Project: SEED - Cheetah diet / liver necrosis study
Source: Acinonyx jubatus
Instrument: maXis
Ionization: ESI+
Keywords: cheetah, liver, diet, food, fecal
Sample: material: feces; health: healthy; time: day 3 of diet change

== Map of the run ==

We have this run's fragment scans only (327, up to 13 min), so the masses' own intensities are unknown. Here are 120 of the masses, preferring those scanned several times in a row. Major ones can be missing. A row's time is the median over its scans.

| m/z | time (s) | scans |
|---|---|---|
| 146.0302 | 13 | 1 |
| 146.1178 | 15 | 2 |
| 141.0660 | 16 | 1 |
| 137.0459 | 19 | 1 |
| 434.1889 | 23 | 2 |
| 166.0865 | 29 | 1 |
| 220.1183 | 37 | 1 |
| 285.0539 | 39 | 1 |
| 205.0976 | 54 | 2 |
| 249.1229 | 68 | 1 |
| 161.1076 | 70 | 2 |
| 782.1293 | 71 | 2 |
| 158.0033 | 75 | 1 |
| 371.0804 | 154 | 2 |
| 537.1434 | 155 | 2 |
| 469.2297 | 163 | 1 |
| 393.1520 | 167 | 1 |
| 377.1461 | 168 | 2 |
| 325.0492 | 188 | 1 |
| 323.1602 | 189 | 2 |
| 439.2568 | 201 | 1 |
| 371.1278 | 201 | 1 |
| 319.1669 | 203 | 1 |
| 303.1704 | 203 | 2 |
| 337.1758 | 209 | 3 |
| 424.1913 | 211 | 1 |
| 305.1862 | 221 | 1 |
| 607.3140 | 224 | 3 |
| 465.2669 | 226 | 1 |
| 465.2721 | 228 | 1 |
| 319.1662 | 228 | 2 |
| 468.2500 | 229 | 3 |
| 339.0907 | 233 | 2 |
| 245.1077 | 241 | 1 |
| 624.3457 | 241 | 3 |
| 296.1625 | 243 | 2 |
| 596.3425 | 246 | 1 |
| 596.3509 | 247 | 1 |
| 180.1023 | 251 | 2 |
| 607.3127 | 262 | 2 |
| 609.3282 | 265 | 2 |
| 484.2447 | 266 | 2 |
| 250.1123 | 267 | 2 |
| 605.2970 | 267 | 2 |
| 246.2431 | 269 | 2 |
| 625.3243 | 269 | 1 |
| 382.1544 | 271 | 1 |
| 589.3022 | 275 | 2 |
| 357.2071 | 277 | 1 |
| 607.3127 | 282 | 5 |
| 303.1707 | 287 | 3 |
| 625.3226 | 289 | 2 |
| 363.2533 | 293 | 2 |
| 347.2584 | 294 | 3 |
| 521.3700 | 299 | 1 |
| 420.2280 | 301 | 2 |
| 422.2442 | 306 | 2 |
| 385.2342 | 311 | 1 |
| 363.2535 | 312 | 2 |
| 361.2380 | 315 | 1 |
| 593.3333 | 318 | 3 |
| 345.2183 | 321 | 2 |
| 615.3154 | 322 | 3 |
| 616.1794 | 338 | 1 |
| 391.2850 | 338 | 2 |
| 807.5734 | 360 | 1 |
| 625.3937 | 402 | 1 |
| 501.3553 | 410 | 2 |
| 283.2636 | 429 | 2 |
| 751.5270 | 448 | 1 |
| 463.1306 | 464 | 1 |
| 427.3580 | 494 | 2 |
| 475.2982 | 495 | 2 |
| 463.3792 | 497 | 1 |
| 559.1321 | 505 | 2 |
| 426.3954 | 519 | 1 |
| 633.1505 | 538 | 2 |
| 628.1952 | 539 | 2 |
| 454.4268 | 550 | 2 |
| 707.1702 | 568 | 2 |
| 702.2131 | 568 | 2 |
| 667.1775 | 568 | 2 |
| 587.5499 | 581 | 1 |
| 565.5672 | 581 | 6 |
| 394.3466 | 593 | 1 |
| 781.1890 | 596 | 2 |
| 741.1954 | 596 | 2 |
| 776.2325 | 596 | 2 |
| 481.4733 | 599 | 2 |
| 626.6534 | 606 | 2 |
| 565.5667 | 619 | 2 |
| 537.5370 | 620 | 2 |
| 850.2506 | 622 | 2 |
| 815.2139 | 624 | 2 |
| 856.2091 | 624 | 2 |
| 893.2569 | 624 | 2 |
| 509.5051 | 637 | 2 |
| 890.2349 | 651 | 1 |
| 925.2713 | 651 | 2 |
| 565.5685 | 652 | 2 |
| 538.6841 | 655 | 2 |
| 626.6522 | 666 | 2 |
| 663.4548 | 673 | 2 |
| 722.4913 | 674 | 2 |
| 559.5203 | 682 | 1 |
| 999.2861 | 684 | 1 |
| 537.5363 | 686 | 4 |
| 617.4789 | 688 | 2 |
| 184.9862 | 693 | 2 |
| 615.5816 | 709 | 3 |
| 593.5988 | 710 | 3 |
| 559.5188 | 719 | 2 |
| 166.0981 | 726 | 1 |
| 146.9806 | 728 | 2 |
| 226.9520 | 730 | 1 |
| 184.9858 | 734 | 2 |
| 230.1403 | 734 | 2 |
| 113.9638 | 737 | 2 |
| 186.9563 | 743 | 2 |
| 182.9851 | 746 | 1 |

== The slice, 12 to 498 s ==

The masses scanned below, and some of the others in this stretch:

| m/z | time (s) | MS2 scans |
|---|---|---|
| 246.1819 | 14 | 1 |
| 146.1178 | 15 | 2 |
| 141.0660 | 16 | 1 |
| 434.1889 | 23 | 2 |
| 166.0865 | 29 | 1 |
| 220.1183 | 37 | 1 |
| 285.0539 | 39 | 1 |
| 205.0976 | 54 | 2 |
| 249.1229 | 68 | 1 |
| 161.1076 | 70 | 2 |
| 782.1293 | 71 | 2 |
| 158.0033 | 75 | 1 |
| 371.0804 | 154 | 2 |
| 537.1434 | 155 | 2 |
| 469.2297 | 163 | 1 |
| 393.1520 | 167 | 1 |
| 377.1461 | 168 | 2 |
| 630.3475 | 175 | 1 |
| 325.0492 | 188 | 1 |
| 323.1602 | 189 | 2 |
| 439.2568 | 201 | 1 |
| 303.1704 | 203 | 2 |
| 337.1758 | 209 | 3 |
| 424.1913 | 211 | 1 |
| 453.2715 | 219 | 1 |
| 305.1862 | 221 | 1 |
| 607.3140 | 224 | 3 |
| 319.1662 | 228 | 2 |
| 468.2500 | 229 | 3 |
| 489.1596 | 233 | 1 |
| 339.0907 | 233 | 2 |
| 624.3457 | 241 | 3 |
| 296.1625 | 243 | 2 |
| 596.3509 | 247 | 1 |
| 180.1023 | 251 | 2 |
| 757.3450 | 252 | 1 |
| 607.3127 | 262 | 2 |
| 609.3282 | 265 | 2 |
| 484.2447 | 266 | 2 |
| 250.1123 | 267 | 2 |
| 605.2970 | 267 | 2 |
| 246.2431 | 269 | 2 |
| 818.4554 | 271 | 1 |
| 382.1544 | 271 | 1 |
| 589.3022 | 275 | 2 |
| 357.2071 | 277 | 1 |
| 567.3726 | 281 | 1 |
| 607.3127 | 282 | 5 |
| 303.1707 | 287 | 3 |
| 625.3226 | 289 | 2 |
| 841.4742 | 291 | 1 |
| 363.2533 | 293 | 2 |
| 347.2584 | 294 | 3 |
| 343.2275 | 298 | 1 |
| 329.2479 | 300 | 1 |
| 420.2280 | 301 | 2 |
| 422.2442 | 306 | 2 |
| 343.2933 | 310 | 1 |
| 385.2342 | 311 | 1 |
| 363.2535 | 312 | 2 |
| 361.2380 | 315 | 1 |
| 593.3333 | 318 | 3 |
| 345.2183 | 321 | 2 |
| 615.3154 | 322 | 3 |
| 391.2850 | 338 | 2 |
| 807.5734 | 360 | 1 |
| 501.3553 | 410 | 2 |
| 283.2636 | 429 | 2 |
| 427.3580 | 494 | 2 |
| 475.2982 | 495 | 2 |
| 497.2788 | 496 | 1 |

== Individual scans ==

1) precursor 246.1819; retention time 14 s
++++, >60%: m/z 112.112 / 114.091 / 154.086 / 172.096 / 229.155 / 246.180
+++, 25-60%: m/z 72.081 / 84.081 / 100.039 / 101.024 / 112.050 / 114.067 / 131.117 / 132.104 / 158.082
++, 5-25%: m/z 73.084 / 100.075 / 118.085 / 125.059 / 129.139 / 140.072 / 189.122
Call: Likely N8-succinylspermidine, NCCCNCCCCNC(=O)CCC(=O)O (C11H23N3O3, [M+H]+). (p = 0.74).
Peak assignments: 72.081: C4H10N+; 84.081: C5H10N+; 100.039: C4H6NO2+; 100.075: C5H10NO+; 101.024: C4H5O3+ from *C(=O)CCC(=O)O; 112.050: C4H6N3O+; 112.112: C7H14N+; 114.067: C4H8N3O+; 114.091: C6H12NO+; 125.059: C5H7N3O+•; 129.139: C7H17N2+ from *CCCCNCCCN; 131.117: C6H15N2O+; 154.086: C8H12NO2+; 229.155: C11H21N2O3+; 246.180: C11H24N3O3+ (precursor)
Candidates for C11H23N3O3 [M+H]+, with the chance of each: N8-succinylspermidine, NCCCNCCCCNC(=O)CCC(=O)O: 74%; other: 26%

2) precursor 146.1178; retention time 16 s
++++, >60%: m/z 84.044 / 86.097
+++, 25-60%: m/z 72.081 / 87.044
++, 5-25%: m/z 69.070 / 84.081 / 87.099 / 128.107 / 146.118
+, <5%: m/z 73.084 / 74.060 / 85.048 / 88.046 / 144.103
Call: Ion formula C7H16NO2+; adduct and structure open. (p = 1.00).
Peak assignments: 69.070: C5H9+; 72.081: C4H10N+; 84.044: C4H6NO+; 84.081: C5H10N+; 86.097: C5H12N+; 87.044: C4H7O2+; 128.107: C7H14NO+; 146.118: C7H16NO2+ (precursor)

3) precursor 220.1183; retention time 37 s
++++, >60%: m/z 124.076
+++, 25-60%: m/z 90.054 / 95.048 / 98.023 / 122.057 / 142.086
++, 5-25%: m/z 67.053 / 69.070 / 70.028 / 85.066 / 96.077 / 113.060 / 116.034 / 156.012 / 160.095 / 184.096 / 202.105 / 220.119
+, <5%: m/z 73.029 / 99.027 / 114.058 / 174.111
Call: pantothenic acid, CC(C)(CO)C(O)C(=O)NCCC(=O)O; C9H17NO5, [M+H]+. No standard was run. (p = 0.93). Likely class: Organooxygen compounds.
Peak assignments: 69.070: C5H9+; 70.028: C3H4NO+; 73.029: C3H5O2+; 90.054: C3H8NO2+; 98.023: C4H4NO2+; 113.060: C6H9O2+; 116.034: C4H6NO3+ from *C(=O)NCCC(=O)O; 124.076: C7H10NO+; 142.086: C7H12NO2+; 184.096: C9H14NO3+; 220.119: C9H18NO5+ (precursor)
Candidates for C9H17NO5 [M+H]+, with the chance of each: pantothenic acid, CC(C)(CO)C(O)C(=O)NCCC(=O)O: 93%; other: 7%

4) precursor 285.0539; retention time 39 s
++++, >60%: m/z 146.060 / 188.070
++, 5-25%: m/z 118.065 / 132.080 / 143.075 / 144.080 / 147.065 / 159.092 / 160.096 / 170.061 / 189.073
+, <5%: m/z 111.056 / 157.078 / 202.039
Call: Likely 3-(1H-indol-3-yl)-2-(sulfoamino)propanoic acid, O=C(O)C(Cc1c[nH]c2ccccc12)NS(=O)(=O)O (C11H12N2O5S, [M+H]+). (p = 0.73).
Peak assignments: 111.056: C5H7N2O+; 118.065: C8H8N+ from *c1c[nH]c2ccccc12; 144.080: C10H10N+; 146.060: C9H8NO+; 159.092: C10H11N2+ tryptophan immonium; 188.070: C11H10NO2+ from *C(Cc1c[nH]c2ccccc12)C(=O)O
Candidates for C11H12N2O5S [M+H]+, with the chance of each: 3-(1H-indol-3-yl)-2-(sulfoamino)propanoic acid, O=C(O)C(Cc1c[nH]c2ccccc12)NS(=O)(=O)O: 73%; other: 27%

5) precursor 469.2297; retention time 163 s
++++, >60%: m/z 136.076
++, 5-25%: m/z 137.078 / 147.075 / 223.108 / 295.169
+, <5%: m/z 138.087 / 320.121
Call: Ion C21H33N4O8+, likely [M+H]+ of C21H32N4O8; structure open. (p = 0.95). Likely class: Polypeptides.
Peak assignments: 136.076: C8H10NO+; 223.108: C11H15N2O3+

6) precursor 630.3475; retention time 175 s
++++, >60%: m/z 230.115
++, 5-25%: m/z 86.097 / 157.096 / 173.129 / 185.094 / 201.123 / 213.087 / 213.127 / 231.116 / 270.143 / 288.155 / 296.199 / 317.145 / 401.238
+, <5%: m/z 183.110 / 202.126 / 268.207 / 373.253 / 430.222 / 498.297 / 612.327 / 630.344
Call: Ion C27H48N7O10+, likely [M+H]+ of C27H47N7O10; structure open. (p = 0.96). Likely class: Polypeptides.
Peak assignments: 173.129: C8H17N2O2+; 201.123: C9H17N2O3+; 213.087: C9H13N2O4+; 213.127: C15H17O+; 230.115: C10H12N7+; 268.207: C19H26N+; 288.155: C12H22N3O5+; 296.199: C18H24N4+•; 630.344: C27H48N7O10+ (precursor)

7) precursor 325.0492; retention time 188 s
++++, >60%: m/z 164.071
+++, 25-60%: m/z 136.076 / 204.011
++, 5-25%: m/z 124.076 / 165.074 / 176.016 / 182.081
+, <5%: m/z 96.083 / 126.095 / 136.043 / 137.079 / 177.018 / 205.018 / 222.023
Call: Formula C13H12N2O6S ([M+H]+), rings plus double bonds: 9. No structure assigned.
Peak assignments: 124.076: C7H10NO+; 136.076: C8H10NO+; 164.071: C9H10NO2+; 176.016: C9H6NOS+; 204.011: C10H6NO2S+

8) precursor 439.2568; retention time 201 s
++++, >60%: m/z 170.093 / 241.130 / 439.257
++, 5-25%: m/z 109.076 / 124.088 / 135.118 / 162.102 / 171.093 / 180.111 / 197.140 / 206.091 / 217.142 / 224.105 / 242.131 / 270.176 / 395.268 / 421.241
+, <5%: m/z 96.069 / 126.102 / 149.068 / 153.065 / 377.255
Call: Ion C21H35N4O6+, likely [M+H]+ of C21H34N4O6; structure open. (p = 0.92).
Peak assignments: 109.076: C6H9N2+; 124.088: C6H10N3+; 126.102: C6H12N3+; 135.118: C10H15+; 153.065: C7H9N2O2+; 162.102: C9H12N3+; 170.093: C7H12N3O2+; 171.093: C11H11N2+; 197.140: C9H17N4O+; 224.105: C12H16O4+•; 241.130: C10H17N4O3+; 377.255: C20H33N4O3+; 439.257: C21H35N4O6+ (precursor)

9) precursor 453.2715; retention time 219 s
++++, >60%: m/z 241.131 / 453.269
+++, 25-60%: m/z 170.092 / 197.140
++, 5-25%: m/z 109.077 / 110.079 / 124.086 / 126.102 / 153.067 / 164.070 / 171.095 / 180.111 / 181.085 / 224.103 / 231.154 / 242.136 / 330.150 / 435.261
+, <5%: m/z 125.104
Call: Ion C22H37N4O6+, likely [M+H]+ of C22H36N4O6; structure open. (p = 0.98). Likely class: Peptidomimetics.
Peak assignments: 109.077: C6H9N2+; 124.086: C6H10N3+; 164.070: C9H10NO2+; 170.092: C7H12N3O2+; 197.140: C9H17N4O+; 224.103: C10H14N3O3+; 241.131: C12H19NO4+•; 435.261: C22H35N4O5+; 453.269: C22H37N4O6+ (precursor)
Candidates for C22H36N4O6 [M+H]+, with the chance of each: Cn1cncc1CC(NC(=O)CCNC(=O)CCCCCCCCCCC(=O)O)C(=O)O (in silico): 22%; other: 78%

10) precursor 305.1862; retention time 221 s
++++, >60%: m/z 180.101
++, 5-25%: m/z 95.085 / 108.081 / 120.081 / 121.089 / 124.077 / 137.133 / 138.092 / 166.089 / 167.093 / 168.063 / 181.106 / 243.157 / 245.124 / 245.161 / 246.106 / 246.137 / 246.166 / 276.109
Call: Tentative composition C17H25N2O3+. (p = 0.69).
Peak assignments: 95.085: C7H11+; 108.081: C7H10N+; 120.081: C8H10N+; 124.077: C7H10NO+; 137.133: C10H17+; 138.092: C8H12NO+; 180.101: C10H14NO2+

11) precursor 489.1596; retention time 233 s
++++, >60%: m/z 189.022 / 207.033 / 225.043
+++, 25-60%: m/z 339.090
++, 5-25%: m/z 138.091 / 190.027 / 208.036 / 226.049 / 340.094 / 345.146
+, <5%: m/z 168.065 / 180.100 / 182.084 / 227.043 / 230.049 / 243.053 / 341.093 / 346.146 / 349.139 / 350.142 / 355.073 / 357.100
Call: Reads as siloxane background ion. (p = 0.95)

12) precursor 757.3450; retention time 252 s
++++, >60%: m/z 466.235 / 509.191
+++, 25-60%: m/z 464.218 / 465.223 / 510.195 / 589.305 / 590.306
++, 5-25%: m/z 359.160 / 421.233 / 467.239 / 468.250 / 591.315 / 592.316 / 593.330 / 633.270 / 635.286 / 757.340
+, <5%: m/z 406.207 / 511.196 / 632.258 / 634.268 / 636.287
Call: Candidate ion formulas, none certain: C41H49N4O10+, score 0.08. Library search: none.

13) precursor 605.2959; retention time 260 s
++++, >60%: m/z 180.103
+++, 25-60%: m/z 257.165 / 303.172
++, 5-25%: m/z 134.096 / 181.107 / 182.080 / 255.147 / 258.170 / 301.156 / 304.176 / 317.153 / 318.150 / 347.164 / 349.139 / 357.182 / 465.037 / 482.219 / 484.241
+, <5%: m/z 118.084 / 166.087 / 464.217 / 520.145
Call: Ion C33H41N4O7+, likely [M+H]+ of C33H40N4O7; structure open. (p = 0.80). Likely class: Tetrapyrroles and derivatives.
Peak assignments: 134.096: C9H12N+; 166.087: C9H12NO2+; 180.103: C10H14NO2+; 255.147: C13H21NO4+•; 257.165: C16H21N2O+; 301.156: C20H19N3+•; 303.172: C20H21N3+•; 317.153: C22H21O2+; 347.164: C23H23O3+; 349.139: C17H21N2O6+; 357.182: C20H25N2O4+; 464.217: C26H30N3O5+; 482.219: C27H32NO7+

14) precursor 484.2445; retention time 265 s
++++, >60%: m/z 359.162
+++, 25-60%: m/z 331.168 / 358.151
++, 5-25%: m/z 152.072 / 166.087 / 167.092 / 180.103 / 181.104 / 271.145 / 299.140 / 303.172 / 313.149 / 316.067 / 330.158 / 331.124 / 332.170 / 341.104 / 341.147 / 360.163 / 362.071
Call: Ion formula C26H34N3O6+; adduct and structure open. A better scan would help confirm this.

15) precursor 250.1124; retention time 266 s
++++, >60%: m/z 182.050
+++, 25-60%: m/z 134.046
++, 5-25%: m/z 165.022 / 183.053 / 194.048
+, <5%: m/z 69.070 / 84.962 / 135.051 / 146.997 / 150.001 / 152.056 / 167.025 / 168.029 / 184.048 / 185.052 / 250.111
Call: Precursor loses C5H8 to 182.050. By mass alone: 134.046 C5H4N5+. Candidate ion formulas, none certain: C11H16N5S+, score 0.36. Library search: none.

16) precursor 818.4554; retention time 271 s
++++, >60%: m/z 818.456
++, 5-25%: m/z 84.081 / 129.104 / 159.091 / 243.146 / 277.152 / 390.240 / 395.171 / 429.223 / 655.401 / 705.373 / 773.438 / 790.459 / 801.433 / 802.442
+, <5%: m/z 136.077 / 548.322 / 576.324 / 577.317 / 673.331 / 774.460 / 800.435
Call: Precursor loses CO to 790.459. By mass alone: 84.081 C5H10N+. No confident formula. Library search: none.

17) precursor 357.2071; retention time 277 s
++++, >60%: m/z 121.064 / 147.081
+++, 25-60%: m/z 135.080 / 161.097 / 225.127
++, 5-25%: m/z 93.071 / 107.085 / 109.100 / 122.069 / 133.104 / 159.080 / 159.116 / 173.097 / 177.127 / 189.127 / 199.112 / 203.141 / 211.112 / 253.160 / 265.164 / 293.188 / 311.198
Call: Ion formula C22H29O4+; adduct and structure open. (p = 1.00). Likely class: Steroids and steroid derivatives.
Peak assignments: 93.071: C7H9+; 107.085: C8H11+; 121.064: C8H9O+; 135.080: C9H11O+; 147.081: C10H11O+; 159.080: C11H11O+; 159.116: C12H15+; 177.127: C12H17O+; 189.127: C13H17O+; 199.112: C14H15O+; 211.112: C15H15O+; 225.127: C16H17O+

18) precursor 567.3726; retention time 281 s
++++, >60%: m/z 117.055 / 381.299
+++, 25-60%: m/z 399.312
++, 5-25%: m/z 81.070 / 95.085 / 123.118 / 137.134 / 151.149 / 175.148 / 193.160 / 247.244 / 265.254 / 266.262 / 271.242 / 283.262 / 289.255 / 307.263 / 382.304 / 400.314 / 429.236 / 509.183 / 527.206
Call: By mass alone: 117.055 C5H9O3+, 81.070 C6H9+. No confident formula. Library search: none.

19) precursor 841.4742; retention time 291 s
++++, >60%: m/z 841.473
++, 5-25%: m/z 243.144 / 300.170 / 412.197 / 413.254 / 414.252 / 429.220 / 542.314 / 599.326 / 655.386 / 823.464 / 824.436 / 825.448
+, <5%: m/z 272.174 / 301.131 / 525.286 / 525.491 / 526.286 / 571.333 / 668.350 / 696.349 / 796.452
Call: Precursor loses H2O to 823.464, CH3NO to 796.452. No confident formula. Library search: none.

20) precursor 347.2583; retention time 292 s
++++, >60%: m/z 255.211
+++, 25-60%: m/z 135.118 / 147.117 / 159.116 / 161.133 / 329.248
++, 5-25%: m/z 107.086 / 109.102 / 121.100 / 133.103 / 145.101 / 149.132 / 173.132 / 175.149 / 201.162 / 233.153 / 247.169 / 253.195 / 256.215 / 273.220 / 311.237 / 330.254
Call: Ion formula C22H35O3+; adduct and structure open. (p = 1.00). Likely class: Steroids and steroid derivatives.
Peak assignments: 107.086: C8H11+; 109.102: C8H13+; 135.118: C10H15+; 145.101: C11H13+; 147.117: C11H15+; 149.132: C11H17+; 159.116: C12H15+; 161.133: C12H17+; 173.132: C13H17+; 175.149: C13H19+; 233.153: C15H21O2+; 247.169: C16H23O2+; 253.195: C19H25+; 255.211: C19H27+; 311.237: C22H31O+; 329.248: C22H33O2+
Candidates, with the chance of each: CC1C(=O)OC2CC3C4CCC5CC(O)CCC5(C)C4CCC3(C)C21 as [M+H]+: 13%; Dinordeoxycholic acid, CC(C(=O)O)C1CCC2C3CCC4CC(O)CCC4(C)C3CC(O)C12C as [M+H-H2O]+: 6%; Bis-nor-chenodeoxycholic-acid, CC(C(=O)O)C1CCC2C3C(O)CC4CC(O)CCC4(C)C3CCC12C as [M+H-H2O]+: 4%; other: 77%

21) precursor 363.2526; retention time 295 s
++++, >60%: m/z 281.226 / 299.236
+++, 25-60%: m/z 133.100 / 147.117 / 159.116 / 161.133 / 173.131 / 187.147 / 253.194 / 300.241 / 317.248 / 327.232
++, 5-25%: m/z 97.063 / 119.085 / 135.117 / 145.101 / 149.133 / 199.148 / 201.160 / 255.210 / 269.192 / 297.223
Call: Ion formula C22H35O4+; adduct and structure open. (p = 0.99). Likely class: Steroids and steroid derivatives.
Peak assignments: 119.085: C9H11+; 135.117: C10H15+; 145.101: C11H13+; 147.117: C11H15+; 149.133: C11H17+; 159.116: C12H15+; 161.133: C12H17+; 199.148: C15H19+; 255.210: C19H27+; 281.226: C21H29+; 299.236: C21H31O+; 317.248: C21H33O2+; 327.232: C22H31O2+
Candidates for C22H34O4 [M+H]+, with the chance of each: CC(=O)C1CCC2C3CCC4(C(=O)O)CC(O)CCC4(C)C3CCC12C: 6%; CC(=O)C1(O)CCC2C3CCC4CC(OC=O)CCC4(C)C3CCC21C (in silico): 6%; CC(C(=O)O)C1CCC2C3CCC4CC(O)CCC4(C)C3C(=O)CC12C: 6%; other: 82%

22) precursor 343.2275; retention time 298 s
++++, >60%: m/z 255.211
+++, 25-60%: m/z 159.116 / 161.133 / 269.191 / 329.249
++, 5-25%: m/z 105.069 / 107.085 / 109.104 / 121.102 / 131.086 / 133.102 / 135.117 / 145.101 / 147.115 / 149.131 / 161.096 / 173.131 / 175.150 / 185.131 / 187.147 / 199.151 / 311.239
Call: Ion formula C22H31O3+; adduct and structure open. (p = 0.98).
Peak assignments: 105.069: C8H9+; 107.085: C8H11+; 121.102: C9H13+; 131.086: C10H11+; 135.117: C10H15+; 145.101: C11H13+; 159.116: C12H15+; 161.096: C11H13O+; 161.133: C12H17+; 255.211: C19H27+; 269.191: C19H25O+

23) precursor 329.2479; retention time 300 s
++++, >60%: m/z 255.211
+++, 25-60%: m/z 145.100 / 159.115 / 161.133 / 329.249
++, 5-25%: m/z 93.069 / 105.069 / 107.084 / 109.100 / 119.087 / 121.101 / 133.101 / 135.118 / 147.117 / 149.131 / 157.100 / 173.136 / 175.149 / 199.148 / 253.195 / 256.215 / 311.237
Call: Ion formula C22H33O2+; adduct and structure open. (p = 1.00). Likely class: Steroids and steroid derivatives.
Peak assignments: 93.069: C7H9+; 105.069: C8H9+; 109.100: C8H13+; 121.101: C9H13+; 133.101: C10H13+; 135.118: C10H15+; 145.100: C11H13+; 147.117: C11H15+; 161.133: C12H17+; 175.149: C13H19+; 199.148: C15H19+; 253.195: C19H25+; 255.211: C19H27+; 311.237: C22H31O+; 329.249: C22H33O2+ (precursor)

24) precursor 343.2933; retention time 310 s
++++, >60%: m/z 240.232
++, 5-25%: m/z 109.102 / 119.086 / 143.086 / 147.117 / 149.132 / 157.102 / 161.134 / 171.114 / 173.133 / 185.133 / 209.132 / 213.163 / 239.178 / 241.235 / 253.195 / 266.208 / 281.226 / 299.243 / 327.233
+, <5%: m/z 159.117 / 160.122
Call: By mass alone: 143.086 C11H11+, 119.086 C9H11+. No confident formula. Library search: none.

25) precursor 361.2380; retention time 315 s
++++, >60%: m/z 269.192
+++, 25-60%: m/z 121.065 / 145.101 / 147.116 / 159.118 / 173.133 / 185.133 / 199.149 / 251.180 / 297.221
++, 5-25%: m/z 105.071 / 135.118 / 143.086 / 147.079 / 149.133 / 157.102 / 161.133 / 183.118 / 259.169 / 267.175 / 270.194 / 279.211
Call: Ion C22H33O4+, likely [M+H]+ of C22H32O4; structure open. (p = 0.88).
Peak assignments: 121.065: C8H9O+; 143.086: C11H11+; 145.101: C11H13+; 147.079: C10H11O+; 147.116: C11H15+; 149.133: C11H17+; 157.102: C12H13+; 159.118: C12H15+; 161.133: C12H17+; 173.133: C13H17+; 183.118: C14H15+; 185.133: C14H17+; 199.149: C15H19+; 251.180: C19H23+; 259.169: C17H23O2+; 267.175: C19H23O+; 279.211: C21H27+; 297.221: C21H29O+
Candidates for C22H32O4 [M+H]+, with the chance of each: 9alpha-hydroxy-3-oxo-23,24-bisnorchol-4-en-22-oate, CC(C(=O)O)C1CCC2C3CCC4=CC(=O)CCC4(C)C3(O)CCC12C: 10%; CC1CC2C3CCC4=CC(=O)CCC4(C)C3CCC2(C)C1C(O)C(=O)O: 5%; CC(C(=O)O)C1CCC2C3CCC4=CC(=O)CCC4(C)C3CC(O)C12C (in silico): 5%; CC(C(=O)O)C1(O)CCC2C3CCC4=CC(=O)CCC4(C)C3CCC21C: 4%; other: 76%

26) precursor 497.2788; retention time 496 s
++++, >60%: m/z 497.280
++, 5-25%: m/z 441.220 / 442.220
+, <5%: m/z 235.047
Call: Ion formula C28H43NaO4P+; adduct and structure open. Another ion of the same compound would help confirm this.

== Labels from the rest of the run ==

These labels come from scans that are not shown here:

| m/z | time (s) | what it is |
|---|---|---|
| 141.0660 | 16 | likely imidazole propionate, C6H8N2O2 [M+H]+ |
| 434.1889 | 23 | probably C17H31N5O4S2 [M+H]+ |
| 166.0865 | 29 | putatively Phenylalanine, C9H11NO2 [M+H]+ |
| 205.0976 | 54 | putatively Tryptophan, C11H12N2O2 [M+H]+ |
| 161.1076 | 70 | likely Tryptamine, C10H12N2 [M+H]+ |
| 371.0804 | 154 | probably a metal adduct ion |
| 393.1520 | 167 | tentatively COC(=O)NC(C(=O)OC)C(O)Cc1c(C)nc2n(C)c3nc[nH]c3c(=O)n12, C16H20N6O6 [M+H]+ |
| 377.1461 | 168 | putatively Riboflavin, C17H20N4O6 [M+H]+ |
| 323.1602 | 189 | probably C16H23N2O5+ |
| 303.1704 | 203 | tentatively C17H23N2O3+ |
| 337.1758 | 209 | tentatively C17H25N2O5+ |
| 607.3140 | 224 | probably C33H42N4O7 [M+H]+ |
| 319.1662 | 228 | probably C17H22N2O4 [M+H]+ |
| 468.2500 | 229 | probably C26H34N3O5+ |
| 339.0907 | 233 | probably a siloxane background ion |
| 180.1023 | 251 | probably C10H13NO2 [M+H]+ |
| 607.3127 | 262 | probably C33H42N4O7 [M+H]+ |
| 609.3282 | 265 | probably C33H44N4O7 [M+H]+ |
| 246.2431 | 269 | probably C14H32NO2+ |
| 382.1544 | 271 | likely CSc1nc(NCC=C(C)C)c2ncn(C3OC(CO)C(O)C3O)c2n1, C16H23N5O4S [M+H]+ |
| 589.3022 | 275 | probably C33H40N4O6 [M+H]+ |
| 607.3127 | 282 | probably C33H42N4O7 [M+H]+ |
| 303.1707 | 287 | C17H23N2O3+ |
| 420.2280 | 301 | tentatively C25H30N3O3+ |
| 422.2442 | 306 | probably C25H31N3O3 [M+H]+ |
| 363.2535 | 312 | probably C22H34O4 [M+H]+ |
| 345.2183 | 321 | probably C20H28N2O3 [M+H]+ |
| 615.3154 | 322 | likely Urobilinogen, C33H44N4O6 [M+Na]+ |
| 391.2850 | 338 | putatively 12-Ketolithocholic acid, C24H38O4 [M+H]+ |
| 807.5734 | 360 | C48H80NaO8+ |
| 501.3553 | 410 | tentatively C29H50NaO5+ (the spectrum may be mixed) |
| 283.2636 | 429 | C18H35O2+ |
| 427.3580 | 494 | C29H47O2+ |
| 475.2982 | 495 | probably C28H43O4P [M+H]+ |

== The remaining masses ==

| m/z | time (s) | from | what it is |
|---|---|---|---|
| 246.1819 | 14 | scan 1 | likely N8-succinylspermidine, C11H23N3O3 [M+H]+ |
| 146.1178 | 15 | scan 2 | C7H16NO2+ |
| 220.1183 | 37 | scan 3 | pantothenic acid, C9H17NO5 [M+H]+ |
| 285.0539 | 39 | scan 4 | likely 3-(1H-indol-3-yl)-2-(sulfoamino)propanoic acid, C11H12N2O5S [M+H]+ |
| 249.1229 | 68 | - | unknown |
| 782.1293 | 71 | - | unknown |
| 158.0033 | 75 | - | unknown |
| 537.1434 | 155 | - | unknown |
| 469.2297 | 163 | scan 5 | probably C21H32N4O8 [M+H]+ |
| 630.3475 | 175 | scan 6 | probably C27H47N7O10 [M+H]+ |
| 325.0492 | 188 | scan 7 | probably C13H12N2O6S [M+H]+ |
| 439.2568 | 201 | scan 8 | probably C21H34N4O6 [M+H]+ |
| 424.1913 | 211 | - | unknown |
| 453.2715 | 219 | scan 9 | probably C22H36N4O6 [M+H]+ |
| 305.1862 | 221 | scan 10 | tentatively C17H25N2O3+ |
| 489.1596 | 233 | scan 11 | probably a siloxane background ion |
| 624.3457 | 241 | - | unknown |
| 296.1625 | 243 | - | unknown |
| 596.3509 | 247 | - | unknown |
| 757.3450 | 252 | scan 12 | unknown |
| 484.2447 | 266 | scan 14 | probably C26H34N3O6+ |
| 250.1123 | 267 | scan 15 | unknown |
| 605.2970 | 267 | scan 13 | probably C33H40N4O7 [M+H]+ |
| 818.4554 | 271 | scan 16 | unknown |
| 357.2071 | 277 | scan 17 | C22H29O4+ |
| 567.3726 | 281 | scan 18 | unknown |
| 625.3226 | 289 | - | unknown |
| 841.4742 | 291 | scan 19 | unknown |
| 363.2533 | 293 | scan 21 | C22H35O4+ |
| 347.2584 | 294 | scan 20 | C22H35O3+ |
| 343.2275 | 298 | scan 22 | C22H31O3+ |
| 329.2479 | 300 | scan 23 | C22H33O2+ |
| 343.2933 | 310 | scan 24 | unknown |
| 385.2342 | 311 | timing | probably [M+Na]+ of the molecule that gives 363.2535 (C22H34O4) |
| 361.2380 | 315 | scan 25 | probably C22H32O4 [M+H]+ |
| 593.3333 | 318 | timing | probably [M+H]+ of the molecule that gives 615.3154 (likely Urobilinogen) |
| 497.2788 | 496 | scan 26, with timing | probably [M+Na]+ of the molecule that gives 475.2982 (C28H43O4P) |

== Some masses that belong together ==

- At 312 s, 2 masses probably come from one molecule, C22H34O4: 363.2535 [M+H]+ and 385.2342 [M+Na]+.
- At 322 s, 2 masses probably come from one molecule, likely Urobilinogen (C33H44N4O6): 615.3154 [M+Na]+ and 593.3333 [M+H]+.
- At 495 s, 2 masses probably come from one molecule, C28H43O4P: 475.2982 [M+H]+ and 497.2788 [M+Na]+.